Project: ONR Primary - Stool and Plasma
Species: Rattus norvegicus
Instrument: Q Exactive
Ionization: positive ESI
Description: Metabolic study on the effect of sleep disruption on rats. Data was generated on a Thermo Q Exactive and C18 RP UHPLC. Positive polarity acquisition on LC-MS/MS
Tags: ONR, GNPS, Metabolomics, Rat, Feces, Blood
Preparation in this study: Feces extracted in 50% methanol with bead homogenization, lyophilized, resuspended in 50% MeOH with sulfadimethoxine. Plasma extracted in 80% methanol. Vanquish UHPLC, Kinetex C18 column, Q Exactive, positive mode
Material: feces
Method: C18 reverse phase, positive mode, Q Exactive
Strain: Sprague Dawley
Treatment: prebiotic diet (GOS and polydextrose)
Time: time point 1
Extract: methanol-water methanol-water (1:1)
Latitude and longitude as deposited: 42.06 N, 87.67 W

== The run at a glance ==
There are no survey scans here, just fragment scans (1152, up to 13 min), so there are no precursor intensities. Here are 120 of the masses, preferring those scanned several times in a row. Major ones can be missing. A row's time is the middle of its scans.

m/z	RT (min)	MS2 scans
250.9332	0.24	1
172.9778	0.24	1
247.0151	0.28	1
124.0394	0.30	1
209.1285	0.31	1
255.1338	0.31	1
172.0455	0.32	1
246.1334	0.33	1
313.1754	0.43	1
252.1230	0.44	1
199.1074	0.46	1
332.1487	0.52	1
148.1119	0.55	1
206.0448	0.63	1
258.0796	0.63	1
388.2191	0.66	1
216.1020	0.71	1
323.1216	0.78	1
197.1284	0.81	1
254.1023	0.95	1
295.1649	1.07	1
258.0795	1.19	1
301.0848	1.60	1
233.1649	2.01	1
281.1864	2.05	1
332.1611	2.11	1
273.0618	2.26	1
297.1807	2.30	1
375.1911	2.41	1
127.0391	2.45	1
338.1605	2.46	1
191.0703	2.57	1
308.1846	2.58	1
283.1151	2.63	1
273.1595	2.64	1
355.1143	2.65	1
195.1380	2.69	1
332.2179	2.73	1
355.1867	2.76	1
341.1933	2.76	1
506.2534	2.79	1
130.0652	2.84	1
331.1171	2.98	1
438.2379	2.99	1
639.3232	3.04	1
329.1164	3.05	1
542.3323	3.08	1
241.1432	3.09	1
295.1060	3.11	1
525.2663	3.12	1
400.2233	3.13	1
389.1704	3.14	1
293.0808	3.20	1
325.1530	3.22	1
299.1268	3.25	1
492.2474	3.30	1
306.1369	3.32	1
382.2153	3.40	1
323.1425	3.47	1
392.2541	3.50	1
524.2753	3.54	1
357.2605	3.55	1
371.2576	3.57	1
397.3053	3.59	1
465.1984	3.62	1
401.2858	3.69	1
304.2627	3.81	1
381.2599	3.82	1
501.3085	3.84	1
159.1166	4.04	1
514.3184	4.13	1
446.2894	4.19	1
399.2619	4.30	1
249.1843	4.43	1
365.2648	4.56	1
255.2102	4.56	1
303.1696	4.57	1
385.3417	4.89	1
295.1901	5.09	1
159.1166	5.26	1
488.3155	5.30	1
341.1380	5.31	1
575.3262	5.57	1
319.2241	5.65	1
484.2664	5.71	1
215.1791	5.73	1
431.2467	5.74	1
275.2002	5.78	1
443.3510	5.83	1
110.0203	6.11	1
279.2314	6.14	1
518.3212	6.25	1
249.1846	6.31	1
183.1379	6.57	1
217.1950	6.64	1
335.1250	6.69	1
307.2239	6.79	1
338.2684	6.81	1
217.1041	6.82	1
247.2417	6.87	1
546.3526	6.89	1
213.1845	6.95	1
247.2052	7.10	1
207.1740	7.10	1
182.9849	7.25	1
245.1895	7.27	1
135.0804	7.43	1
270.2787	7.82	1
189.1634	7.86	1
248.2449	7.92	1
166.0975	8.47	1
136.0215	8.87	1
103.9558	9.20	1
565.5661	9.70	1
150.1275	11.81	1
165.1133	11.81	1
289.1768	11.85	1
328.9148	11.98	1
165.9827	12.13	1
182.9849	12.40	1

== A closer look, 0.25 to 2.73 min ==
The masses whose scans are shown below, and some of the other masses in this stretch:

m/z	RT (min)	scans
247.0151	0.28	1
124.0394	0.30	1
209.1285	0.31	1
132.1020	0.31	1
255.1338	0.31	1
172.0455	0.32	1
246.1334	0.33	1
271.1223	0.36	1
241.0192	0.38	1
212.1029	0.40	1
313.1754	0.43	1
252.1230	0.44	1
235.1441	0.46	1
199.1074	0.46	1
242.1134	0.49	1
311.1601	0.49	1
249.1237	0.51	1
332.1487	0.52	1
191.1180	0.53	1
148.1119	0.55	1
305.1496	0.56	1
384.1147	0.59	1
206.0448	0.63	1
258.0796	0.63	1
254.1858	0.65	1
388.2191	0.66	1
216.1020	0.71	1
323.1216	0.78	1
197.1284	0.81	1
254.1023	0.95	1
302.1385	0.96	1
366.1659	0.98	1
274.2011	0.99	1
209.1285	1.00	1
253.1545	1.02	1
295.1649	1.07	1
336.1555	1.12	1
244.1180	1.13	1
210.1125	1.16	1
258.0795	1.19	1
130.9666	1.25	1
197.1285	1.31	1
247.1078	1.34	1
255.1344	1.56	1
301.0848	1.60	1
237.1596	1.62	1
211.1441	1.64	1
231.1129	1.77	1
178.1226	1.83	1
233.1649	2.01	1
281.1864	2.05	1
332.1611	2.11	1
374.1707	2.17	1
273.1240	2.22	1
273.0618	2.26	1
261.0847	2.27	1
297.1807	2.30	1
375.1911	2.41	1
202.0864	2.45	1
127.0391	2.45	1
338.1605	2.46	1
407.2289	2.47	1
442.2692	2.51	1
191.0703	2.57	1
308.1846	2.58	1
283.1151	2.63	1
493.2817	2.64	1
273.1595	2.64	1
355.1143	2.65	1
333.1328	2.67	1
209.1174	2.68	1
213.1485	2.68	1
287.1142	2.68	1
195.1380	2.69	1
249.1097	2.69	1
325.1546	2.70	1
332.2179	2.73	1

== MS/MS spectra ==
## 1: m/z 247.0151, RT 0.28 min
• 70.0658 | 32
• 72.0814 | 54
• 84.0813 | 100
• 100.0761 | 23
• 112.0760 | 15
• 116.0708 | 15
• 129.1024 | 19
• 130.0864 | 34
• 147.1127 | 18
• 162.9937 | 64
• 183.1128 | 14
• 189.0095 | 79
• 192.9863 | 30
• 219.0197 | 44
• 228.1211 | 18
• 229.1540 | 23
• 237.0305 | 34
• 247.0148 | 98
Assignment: Tentative formulas, best first: C6H12KN2O4S+, score 0.30. Losses from the precursor: CO to 219.0197.

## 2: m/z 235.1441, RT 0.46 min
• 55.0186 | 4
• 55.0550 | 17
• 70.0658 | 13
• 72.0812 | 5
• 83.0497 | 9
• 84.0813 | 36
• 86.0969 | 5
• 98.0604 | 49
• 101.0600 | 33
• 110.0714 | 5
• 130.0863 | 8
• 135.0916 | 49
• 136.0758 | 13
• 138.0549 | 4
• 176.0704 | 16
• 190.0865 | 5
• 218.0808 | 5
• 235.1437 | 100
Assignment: Tentative composition C13H19N2O2+. Another ion of the same compound would help confirm this.
Peak assignments: 55.0186: C3H3O+; 55.0550: C4H7+; 70.0658: C4H8N+; 72.0812: C4H10N+; 83.0497: C5H7O+; 84.0813: C5H10N+; 86.0969: C5H12N+; 98.0604: C5H8NO+; 101.0600: C5H9O2+; 130.0863: C6H12NO2+; 135.0916: C8H11N2+; 136.0758: C8H10NO+; 138.0549: C7H8NO2+; 176.0704: C10H10NO2+; 190.0865: C11H12NO2+; 235.1437: C13H19N2O2+ precursor

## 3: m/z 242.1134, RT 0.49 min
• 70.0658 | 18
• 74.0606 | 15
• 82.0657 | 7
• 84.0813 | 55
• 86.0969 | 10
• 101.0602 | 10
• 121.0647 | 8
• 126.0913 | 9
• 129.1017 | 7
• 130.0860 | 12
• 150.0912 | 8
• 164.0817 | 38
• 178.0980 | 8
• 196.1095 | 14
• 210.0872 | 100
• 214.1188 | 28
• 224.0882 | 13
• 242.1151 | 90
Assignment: Likely formula C10H15N3O4 ([M+H]+, ion C10H16N3O4+).
Peak assignments: 70.0658: C4H8N+; 74.0606: C3H8NO+; 82.0657: C5H8N+; 84.0813: C5H10N+; 86.0969: C5H12N+; 101.0602: C5H9O2+; 121.0647: C8H9O+; 126.0913: C7H12NO+; 129.1017: C6H13N2O+; 130.0860: C6H12NO2+; 150.0912: C9H12NO+; 164.0817: C8H10N3O+; 178.0980: C9H12N3O+; 210.0872: C9H12N3O3+; 214.1188: C9H16N3O3+; 242.1151: C10H16N3O4+ precursor

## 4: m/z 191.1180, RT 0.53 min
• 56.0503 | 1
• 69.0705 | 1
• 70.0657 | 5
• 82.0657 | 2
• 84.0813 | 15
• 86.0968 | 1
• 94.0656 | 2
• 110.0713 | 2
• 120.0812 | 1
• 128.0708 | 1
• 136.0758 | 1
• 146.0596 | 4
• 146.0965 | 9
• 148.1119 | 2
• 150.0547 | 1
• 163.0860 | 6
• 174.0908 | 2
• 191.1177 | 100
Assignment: Ion formula C11H15N2O+; adduct and structure open.
Peak assignments: 56.0503: C3H6N+; 69.0705: C5H9+; 70.0657: C4H8N+; 82.0657: C5H8N+; 84.0813: C5H10N+; 86.0968: C5H12N+; 94.0656: C6H8N+; 120.0812: C8H10N+; 136.0758: C8H10NO+; 146.0596: C9H8NO+; 146.0965: C10H12N+; 148.1119: C10H14N+; 163.0860: C9H11N2O+; 174.0908: C11H12NO+; 191.1177: C11H15N2O+ precursor

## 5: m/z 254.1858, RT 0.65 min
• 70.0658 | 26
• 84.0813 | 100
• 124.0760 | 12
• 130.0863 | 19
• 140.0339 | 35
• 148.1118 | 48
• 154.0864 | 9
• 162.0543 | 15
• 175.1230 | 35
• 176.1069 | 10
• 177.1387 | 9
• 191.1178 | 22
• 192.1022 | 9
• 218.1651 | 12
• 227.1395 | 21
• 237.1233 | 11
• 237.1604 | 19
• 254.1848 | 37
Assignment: Tentative composition C13H24N3O2+.
Peak assignments: 70.0658: C4H8N+; 84.0813: C5H10N+; 124.0760: C7H10NO+; 130.0863: C6H12NO2+; 148.1118: C10H14N+; 154.0864: C8H12NO2+; 175.1230: C11H15N2+; 176.1069: C11H14NO+; 177.1387: C11H17N2+; 191.1178: C11H15N2O+; 218.1651: C13H20N3+; 237.1604: C13H21N2O2+; 254.1848: C13H24N3O2+ precursor

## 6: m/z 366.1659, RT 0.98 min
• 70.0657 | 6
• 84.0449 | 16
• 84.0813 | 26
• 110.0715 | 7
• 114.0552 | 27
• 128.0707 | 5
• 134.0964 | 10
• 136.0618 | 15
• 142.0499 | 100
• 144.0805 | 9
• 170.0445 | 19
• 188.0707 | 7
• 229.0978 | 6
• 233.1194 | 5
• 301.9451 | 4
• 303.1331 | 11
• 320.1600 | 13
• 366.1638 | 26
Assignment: Ion C17H24N3O6+; neutral C17H23N3O6, RDBE 8; structure open.
Peak assignments: 70.0657: C4H8N+; 84.0449: C4H6NO+; 84.0813: C5H10N+; 110.0715: C5H8N3+; 114.0552: C5H8NO2+; 128.0707: C6H10NO2+; 134.0964: C9H12N+; 142.0499: C6H8NO3+; 144.0805: C10H10N+; 170.0445: C7H8NO4+; 188.0707: C11H10NO2+; 229.0978: C13H13N2O2+; 320.1600: C16H22N3O4+; 366.1638: C17H24N3O6+ precursor

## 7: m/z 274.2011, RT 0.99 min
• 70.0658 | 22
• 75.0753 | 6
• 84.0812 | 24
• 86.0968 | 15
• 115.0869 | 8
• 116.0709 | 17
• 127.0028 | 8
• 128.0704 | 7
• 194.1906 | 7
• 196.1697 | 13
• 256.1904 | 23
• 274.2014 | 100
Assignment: Ion formula C14H28NO4+; adduct and structure open.
Structure candidates for C14H27NO4 [M+H]+, most likely first: 2-(nonylamino)pentanedioic acid, CCCCCCCCCNC(CCC(=O)O)C(=O)O: 12%; CC1NC(CCCCCC(O)CC(=O)O)CCC1O (in silico): 4%; other: 84%
Peak assignments: 70.0658: C4H8N+; 84.0812: C5H10N+; 86.0968: C5H12N+; 116.0709: C5H10NO2+; 128.0704: C6H10NO2+; 194.1906: C13H24N+; 196.1697: C12H22NO+; 256.1904: C14H26NO3+; 274.2014: C14H28NO4+ precursor

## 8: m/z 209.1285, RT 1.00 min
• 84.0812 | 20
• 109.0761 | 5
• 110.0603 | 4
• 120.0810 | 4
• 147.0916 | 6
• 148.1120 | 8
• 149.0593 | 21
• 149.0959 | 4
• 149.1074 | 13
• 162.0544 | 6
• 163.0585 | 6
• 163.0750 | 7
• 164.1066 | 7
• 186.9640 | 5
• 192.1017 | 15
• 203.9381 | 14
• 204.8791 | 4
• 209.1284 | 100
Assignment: Ion formula C11H17N2O2+; adduct and structure open.
Peak assignments: 84.0812: C5H10N+; 109.0761: C6H9N2+; 110.0603: C6H8NO+; 120.0810: C8H10N+; 147.0916: C9H11N2+; 148.1120: C10H14N+; 149.0593: C9H9O2+; 149.0959: C10H13O+; 149.1074: C9H13N2+; 163.0750: C10H11O2+; 164.1066: C10H14NO+; 192.1017: C11H14NO2+; 209.1284: C11H17N2O2+ precursor

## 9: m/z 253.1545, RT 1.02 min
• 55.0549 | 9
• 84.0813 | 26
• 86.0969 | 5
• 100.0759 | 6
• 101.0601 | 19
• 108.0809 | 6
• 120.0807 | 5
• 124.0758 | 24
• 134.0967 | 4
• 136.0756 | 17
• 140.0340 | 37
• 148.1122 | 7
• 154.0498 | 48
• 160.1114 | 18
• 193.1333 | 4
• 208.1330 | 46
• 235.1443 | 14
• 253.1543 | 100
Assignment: Tentative composition C13H21N2O3+.
Peak assignments: 55.0549: C4H7+; 84.0813: C5H10N+; 86.0969: C5H12N+; 100.0759: C5H10NO+; 101.0601: C5H9O2+; 108.0809: C7H10N+; 120.0807: C8H10N+; 124.0758: C7H10NO+; 134.0967: C9H12N+; 136.0756: C8H10NO+; 140.0340: C6H6NO3+; 148.1122: C10H14N+; 154.0498: C7H8NO3+; 160.1114: C11H14N+; 193.1333: C11H17N2O+; 208.1330: C12H18NO2+; 235.1443: C13H19N2O2+; 253.1543: C13H21N2O3+ precursor

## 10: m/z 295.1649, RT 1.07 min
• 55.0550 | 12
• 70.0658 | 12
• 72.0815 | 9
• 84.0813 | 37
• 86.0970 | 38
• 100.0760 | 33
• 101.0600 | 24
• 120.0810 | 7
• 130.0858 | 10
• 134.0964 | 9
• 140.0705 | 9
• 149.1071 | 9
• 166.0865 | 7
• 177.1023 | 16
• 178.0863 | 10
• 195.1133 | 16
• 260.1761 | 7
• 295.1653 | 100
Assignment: Likely formula C15H22N2O4 ([M+H]+, ion C15H23N2O4+). Likely class: Carboxylic acids and derivatives.
Structure candidates for C15H22N2O4 [M+H]+, most likely first: 2-(6-aminohexanoylamino)-3-(4-hydroxyphenyl)propanoic acid, NCCCCCC(=O)NC(Cc1ccc(O)cc1)C(=O)O: 6%; H-Leu-Tyr-OH, CC(C)CC(N)C(=O)NC(Cc1ccc(O)cc1)C(=O)O: 4%; other: 90%
Peak assignments: 55.0550: C4H7+; 70.0658: C4H8N+; 72.0815: C4H10N+; 84.0813: C5H10N+; 86.0970: C5H12N+; 100.0760: C5H10NO+; 101.0600: C5H9O2+; 120.0810: C8H10N+; 130.0858: C6H12NO2+; 134.0964: C9H12N+; 140.0705: C7H10NO2+; 149.1071: C9H13N2+; 166.0865: C9H12NO2+; 177.1023: C10H13N2O+; 178.0863: C10H12NO2+; 195.1133: C10H15N2O2+; 295.1653: C15H23N2O4+ precursor

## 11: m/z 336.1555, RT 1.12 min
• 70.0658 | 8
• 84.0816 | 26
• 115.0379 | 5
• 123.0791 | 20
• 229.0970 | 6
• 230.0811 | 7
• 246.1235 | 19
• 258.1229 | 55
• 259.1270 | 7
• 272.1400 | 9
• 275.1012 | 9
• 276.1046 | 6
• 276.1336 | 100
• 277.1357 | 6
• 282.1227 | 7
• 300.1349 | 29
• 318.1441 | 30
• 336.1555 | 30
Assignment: Likely formula C16H21N3O5 ([M+H]+, ion C16H22N3O5+).
Peak assignments: 70.0658: C4H8N+; 84.0816: C5H10N+; 123.0791: C6H9N3+•; 229.0970: C13H13N2O2+; 230.0811: C13H12NO3+; 246.1235: C13H16N3O2+; 272.1400: C15H18N3O2+; 276.1336: C14H18N3O3+; 300.1349: C16H18N3O3+; 318.1441: C16H20N3O4+; 336.1555: C16H22N3O5+ precursor

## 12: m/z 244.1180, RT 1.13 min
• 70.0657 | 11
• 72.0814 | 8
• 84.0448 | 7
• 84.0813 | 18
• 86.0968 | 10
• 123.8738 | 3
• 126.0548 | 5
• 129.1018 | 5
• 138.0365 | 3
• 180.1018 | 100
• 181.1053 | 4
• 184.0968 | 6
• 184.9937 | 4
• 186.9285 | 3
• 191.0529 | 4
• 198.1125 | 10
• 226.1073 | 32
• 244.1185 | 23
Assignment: Likely formula C11H17NO5 ([M+H]+, ion C11H18NO5+).
Peak assignments: 70.0657: C4H8N+; 72.0814: C4H10N+; 84.0448: C4H6NO+; 84.0813: C5H10N+; 86.0968: C5H12N+; 126.0548: C6H8NO2+; 180.1018: C10H14NO2+; 184.0968: C9H14NO3+; 198.1125: C10H16NO3+; 226.1073: C11H16NO4+; 244.1185: C11H18NO5+ precursor

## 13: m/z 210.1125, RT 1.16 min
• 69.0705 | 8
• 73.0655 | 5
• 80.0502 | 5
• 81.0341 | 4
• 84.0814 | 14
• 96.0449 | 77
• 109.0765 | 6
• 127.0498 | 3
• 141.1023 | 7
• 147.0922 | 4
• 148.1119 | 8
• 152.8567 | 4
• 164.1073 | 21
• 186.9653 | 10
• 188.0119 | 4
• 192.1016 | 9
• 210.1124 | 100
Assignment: Ion formula C11H16NO3+; adduct and structure open.
Peak assignments: 69.0705: C5H9+; 73.0655: C4H9O+; 80.0502: C5H6N+; 81.0341: C5H5O+; 84.0814: C5H10N+; 96.0449: C5H6NO+; 148.1119: C10H14N+; 164.1073: C10H14NO+; 192.1016: C11H14NO2+; 210.1124: C11H16NO3+ precursor

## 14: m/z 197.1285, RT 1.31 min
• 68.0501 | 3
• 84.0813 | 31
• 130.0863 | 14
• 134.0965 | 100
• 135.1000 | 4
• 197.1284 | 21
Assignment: Ion formula C10H17N2O2+; adduct and structure open. Likely class: Carboxylic acids and derivatives.
Peak assignments: 84.0813: C5H10N+; 130.0863: C6H12NO2+; 134.0965: C9H12N+; 197.1284: C10H17N2O2+ precursor

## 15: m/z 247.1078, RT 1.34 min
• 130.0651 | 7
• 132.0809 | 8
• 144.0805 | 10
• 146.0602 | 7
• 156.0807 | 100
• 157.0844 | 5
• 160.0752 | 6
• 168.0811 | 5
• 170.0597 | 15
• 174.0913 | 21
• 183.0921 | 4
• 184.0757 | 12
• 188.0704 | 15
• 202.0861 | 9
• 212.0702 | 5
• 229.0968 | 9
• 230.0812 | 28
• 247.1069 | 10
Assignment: Likely formula C13H14N2O3 ([M+H]+, ion C13H15N2O3+).
Structure candidates for C13H14N2O3 [M+H]+, most likely first: O=C(O)C1Cc2c([nH]c3ccccc23)C(CO)N1: 43%; 2-amino-5-(1H-indol-3-yl)-4-oxopentanoic acid, NC(CC(=O)Cc1c[nH]c2ccccc12)C(=O)O: 4%; other: 53%
Peak assignments: 130.0651: C9H8N+; 132.0809: C9H10N+; 144.0805: C10H10N+; 146.0602: C9H8NO+; 156.0807: C11H10N+; 160.0752: C10H10NO+; 168.0811: C12H10N+; 170.0597: C11H8NO+; 174.0913: C11H12NO+; 184.0757: C12H10NO+; 188.0704: C11H10NO2+; 202.0861: C12H12NO2+; 212.0702: C13H10NO2+; 229.0968: C13H13N2O2+; 230.0812: C13H12NO3+; 247.1069: C13H15N2O3+ precursor

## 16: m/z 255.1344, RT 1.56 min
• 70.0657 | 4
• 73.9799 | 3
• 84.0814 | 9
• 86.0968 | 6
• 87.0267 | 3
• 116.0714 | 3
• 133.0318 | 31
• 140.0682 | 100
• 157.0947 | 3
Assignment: Small ions: 86.0968 C5H12N+, 84.0814 C5H10N+.

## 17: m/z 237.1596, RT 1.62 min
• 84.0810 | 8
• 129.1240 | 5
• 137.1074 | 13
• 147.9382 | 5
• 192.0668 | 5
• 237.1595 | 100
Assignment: Ion formula C13H21N2O2+; adduct and structure open.
Peak assignments: 84.0810: C5H10N+; 137.1074: C8H13N2+; 237.1595: C13H21N2O2+ precursor

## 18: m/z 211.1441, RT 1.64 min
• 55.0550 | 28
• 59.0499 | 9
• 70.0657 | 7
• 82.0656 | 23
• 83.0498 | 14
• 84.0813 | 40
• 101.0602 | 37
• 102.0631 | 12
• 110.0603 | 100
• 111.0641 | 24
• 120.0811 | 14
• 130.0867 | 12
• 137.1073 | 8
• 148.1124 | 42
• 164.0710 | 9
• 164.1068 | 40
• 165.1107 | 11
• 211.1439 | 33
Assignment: Ion formula C11H19N2O2+; adduct and structure open.
Peak assignments: 55.0550: C4H7+; 59.0499: C3H7O+; 70.0657: C4H8N+; 82.0656: C5H8N+; 83.0498: C5H7O+; 84.0813: C5H10N+; 101.0602: C5H9O2+; 110.0603: C6H8NO+; 120.0811: C8H10N+; 130.0867: C6H12NO2+; 137.1073: C8H13N2+; 148.1124: C10H14N+; 164.1068: C10H14NO+; 211.1439: C11H19N2O2+ precursor

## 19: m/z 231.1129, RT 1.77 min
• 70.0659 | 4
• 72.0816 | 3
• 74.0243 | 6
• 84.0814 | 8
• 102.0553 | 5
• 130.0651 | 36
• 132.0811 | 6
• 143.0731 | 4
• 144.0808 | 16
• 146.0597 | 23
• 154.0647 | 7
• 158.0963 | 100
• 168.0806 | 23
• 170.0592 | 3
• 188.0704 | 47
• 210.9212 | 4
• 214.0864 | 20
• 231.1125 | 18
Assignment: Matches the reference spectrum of Tetrahydroharman-3-carboxylic acid. Formula C13H14N2O2, ion [M+H]+, structure CC1NC(C(=O)O)Cc2c1[nH]c1ccccc21. Belongs to Harmala alkaloids.
Peak assignments: 74.0243: C2H4NO2+; 102.0553: C4H8NO2+; 130.0651: C9H8N+ indolylmethyl (quinolinium); 132.0811: C9H10N+; 144.0808: C10H10N+; 146.0597: C9H8NO+; 154.0647: C11H8N+; 158.0963: C11H12N+; 168.0806: C12H10N+; 188.0704: C11H10NO2+; 214.0864: C13H12NO2+; 231.1125: C13H15N2O2+ precursor

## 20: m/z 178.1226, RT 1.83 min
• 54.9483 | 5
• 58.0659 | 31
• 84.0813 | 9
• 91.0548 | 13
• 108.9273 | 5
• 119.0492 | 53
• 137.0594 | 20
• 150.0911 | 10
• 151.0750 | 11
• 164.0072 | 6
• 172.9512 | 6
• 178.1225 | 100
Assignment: Likely formula C11H15NO ([M+H]+, ion C11H16NO+).
Peak assignments: 58.0659: C3H8N+; 84.0813: C5H10N+; 91.0548: C7H7+; 119.0492: C8H7O+; 150.0911: C9H12NO+; 178.1225: C11H16NO+ precursor

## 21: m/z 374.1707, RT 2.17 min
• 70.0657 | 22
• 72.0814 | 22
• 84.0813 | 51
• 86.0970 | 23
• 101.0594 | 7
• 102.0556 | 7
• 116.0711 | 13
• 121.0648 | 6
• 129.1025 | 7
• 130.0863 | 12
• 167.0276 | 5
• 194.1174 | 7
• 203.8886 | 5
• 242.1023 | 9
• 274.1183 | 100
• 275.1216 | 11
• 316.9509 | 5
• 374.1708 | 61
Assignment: Formula C19H23N3O5 ([M+H]+), rings plus double bonds: 10. No structure assigned.
Peak assignments: 70.0657: C4H8N+; 72.0814: C4H10N+; 84.0813: C5H10N+; 86.0970: C5H12N+; 101.0594: C5H9O2+; 102.0556: C4H8NO2+; 116.0711: C5H10NO2+; 121.0648: C8H9O+; 129.1025: C6H13N2O+; 130.0863: C6H12NO2+; 194.1174: C11H16NO2+; 242.1023: C11H16NO5+; 274.1183: C14H16N3O3+; 374.1708: C19H24N3O5+ precursor

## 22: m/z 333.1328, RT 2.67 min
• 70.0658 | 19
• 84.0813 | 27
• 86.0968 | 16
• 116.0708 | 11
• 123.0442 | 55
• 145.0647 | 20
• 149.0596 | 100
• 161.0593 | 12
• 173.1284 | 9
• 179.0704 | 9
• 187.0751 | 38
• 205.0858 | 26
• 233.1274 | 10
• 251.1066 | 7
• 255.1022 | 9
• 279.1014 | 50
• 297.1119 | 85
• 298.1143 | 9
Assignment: Losses from the precursor: 2 H2O to 297.1119, 3 H2O to 279.1014, C6H10O4 to 187.0751. Small ions: 173.1284 C8H17N2O2+, 123.0442 C7H7O2+, 116.0708 C5H10NO2+, 86.0968 C5H12N+, 84.0813 C5H10N+, 70.0658 C4H8N+. Often a marker: 86.0968 (leucine or isoleucine immonium), 84.0813 (lysine or pipecolate immonium), 70.0658 (proline immonium); isomers are possible.

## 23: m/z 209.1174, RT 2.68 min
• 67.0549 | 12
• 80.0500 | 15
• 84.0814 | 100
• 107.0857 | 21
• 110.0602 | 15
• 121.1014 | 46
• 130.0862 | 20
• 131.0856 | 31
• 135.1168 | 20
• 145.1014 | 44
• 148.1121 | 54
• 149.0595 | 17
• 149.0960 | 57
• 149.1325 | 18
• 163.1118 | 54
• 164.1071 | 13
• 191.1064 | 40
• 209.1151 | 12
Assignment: Losses from the precursor: H2O to 191.1064, CH2O2 to 163.1118, C2H4O2 to 149.0960, CH2O2 + H2O to 145.1014. Small ions: 164.1071 C10H14NO+, 163.1118 C11H15O+, 149.1325 C11H17+, 149.0960 C10H13O+, 148.1121 C10H14N+, 145.1014 C11H13+, 135.1168 C10H15+, 131.0856 C10H11+, 121.1014 C9H13+, 107.0857 C8H11+, 84.0814 C5H10N+. Often a marker: 84.0814 (lysine or pipecolate immonium); isomers are possible.

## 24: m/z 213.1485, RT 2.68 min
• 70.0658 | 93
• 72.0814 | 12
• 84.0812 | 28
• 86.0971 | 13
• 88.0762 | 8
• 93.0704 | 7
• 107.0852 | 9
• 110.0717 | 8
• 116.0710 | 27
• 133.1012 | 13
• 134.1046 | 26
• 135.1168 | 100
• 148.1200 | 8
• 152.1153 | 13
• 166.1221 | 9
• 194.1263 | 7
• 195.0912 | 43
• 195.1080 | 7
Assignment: Small ions: 135.1168 C10H15+, 107.0852 C8H11+, 93.0704 C7H9+.

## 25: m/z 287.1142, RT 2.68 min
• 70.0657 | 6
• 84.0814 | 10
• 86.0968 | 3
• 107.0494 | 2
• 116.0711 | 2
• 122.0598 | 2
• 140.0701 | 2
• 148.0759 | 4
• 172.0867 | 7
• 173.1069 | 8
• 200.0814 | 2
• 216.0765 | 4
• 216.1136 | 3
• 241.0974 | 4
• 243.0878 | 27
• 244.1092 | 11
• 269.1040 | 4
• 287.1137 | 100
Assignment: Likely formula C14H14N4O3 ([M+H]+, ion C14H15N4O3+). This scan alone may not settle the call.
Structure candidates for C14H14N4O3 [M+H]+, most likely first: 10-(2-hydroxyethyl)-7,8-dimethylbenzo[g]pteridine-2,4-dione, Cc1cc2nc3c(=O)[nH]c(=O)nc-3n(CCO)c2cc1C: 46%; other: 54%
Peak assignments: 70.0657: C4H8N+; 84.0814: C5H10N+; 107.0494: C7H7O+; 116.0711: C5H10NO2+; 122.0598: C7H8NO+; 140.0701: C7H10NO2+; 148.0759: C9H10NO+; 172.0867: C10H10N3+; 173.1069: C11H13N2+; 200.0814: C11H10N3O+; 216.0765: C11H10N3O2+; 216.1136: C12H14N3O+; 243.0878: C12H11N4O2+; 244.1092: C13H14N3O2+; 269.1040: C14H13N4O2+; 287.1137: C14H15N4O3+ precursor

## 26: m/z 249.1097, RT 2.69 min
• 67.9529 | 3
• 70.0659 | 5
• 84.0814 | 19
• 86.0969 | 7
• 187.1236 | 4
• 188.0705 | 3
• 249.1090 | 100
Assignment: Small ions: 86.0969 C5H12N+, 84.0814 C5H10N+. Often a marker: 86.0969 (leucine or isoleucine immonium), 84.0814 (lysine or pipecolate immonium); isomers are possible.

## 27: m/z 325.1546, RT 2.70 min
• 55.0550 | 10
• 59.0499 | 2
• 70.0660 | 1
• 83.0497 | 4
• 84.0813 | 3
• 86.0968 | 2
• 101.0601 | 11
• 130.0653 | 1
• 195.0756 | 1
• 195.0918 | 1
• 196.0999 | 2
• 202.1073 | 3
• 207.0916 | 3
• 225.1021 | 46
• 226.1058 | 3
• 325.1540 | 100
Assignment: Tentative formulas, best first: C19H21N2O3+, score 0.74. If right, neutral C19H20N2O3, [M+H]+. Assuming C19H21N2O3+: assigned product ions: 225.1021 C14H13N2O+, 207.0916 C14H11N2+, 101.0601 C5H9O2+, 84.0813 C5H10N+, 83.0497 C5H7O+, 55.0550 C4H7+.

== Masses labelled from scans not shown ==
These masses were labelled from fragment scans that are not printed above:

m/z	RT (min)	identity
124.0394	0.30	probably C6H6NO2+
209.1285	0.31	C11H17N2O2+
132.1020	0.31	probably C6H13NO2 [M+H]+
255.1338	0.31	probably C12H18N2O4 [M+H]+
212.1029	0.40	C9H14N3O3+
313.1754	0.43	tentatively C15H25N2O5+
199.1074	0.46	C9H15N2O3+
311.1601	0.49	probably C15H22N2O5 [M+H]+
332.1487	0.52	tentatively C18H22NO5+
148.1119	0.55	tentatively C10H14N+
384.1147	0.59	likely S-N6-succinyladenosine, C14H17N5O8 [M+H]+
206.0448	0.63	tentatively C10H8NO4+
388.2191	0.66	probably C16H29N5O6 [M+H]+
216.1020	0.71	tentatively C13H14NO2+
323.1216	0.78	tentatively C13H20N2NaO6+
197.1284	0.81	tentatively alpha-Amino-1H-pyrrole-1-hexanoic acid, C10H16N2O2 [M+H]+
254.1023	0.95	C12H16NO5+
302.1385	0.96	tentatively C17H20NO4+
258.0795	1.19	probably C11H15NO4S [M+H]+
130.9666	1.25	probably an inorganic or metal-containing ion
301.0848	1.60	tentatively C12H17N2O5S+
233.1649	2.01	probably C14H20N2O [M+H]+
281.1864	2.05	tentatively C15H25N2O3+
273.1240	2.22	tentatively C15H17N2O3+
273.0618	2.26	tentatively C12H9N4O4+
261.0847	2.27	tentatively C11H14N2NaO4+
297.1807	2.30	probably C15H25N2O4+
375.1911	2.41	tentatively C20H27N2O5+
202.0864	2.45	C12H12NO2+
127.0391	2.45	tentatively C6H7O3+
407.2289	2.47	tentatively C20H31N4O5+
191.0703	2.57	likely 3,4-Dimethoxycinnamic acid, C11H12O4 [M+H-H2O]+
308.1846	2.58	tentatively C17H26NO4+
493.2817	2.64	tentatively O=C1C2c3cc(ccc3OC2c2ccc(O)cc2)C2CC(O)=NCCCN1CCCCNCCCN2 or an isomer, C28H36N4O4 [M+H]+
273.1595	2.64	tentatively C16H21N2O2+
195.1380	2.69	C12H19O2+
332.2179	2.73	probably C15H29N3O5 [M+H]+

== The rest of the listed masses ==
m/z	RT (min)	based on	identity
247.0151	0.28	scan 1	unknown
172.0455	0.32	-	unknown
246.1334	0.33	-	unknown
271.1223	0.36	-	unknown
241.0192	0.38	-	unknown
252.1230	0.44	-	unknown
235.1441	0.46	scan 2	tentatively C13H19N2O2+
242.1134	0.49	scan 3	probably C10H15N3O4 [M+H]+
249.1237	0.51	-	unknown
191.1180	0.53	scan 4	C11H15N2O+
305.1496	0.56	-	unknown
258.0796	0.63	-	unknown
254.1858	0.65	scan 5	tentatively C13H24N3O2+
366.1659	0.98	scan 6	C17H24N3O6+
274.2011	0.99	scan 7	C14H28NO4+
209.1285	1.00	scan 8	C11H17N2O2+
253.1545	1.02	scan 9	tentatively C13H21N2O3+
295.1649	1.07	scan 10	probably C15H22N2O4 [M+H]+
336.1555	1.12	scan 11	probably C16H21N3O5 [M+H]+
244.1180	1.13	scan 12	probably C11H17NO5 [M+H]+
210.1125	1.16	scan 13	C11H16NO3+
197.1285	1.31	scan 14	C10H17N2O2+
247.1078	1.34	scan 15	probably C13H14N2O3 [M+H]+
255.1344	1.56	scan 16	unknown
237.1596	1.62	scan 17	C13H21N2O2+
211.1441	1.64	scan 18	C11H19N2O2+
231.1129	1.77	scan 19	putatively Tetrahydroharman-3-carboxylic acid, C13H14N2O2 [M+H]+
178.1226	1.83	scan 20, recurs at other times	probably C11H15NO [M+H]+ (perhaps background, or a peak's tail)
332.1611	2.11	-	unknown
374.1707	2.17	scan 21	probably C19H23N3O5 [M+H]+
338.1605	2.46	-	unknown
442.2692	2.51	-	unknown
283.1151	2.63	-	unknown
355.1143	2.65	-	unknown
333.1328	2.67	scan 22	unknown
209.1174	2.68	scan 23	unknown
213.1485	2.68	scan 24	unknown
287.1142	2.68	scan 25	probably C14H14N4O3 [M+H]+
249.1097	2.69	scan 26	unknown
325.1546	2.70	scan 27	unknown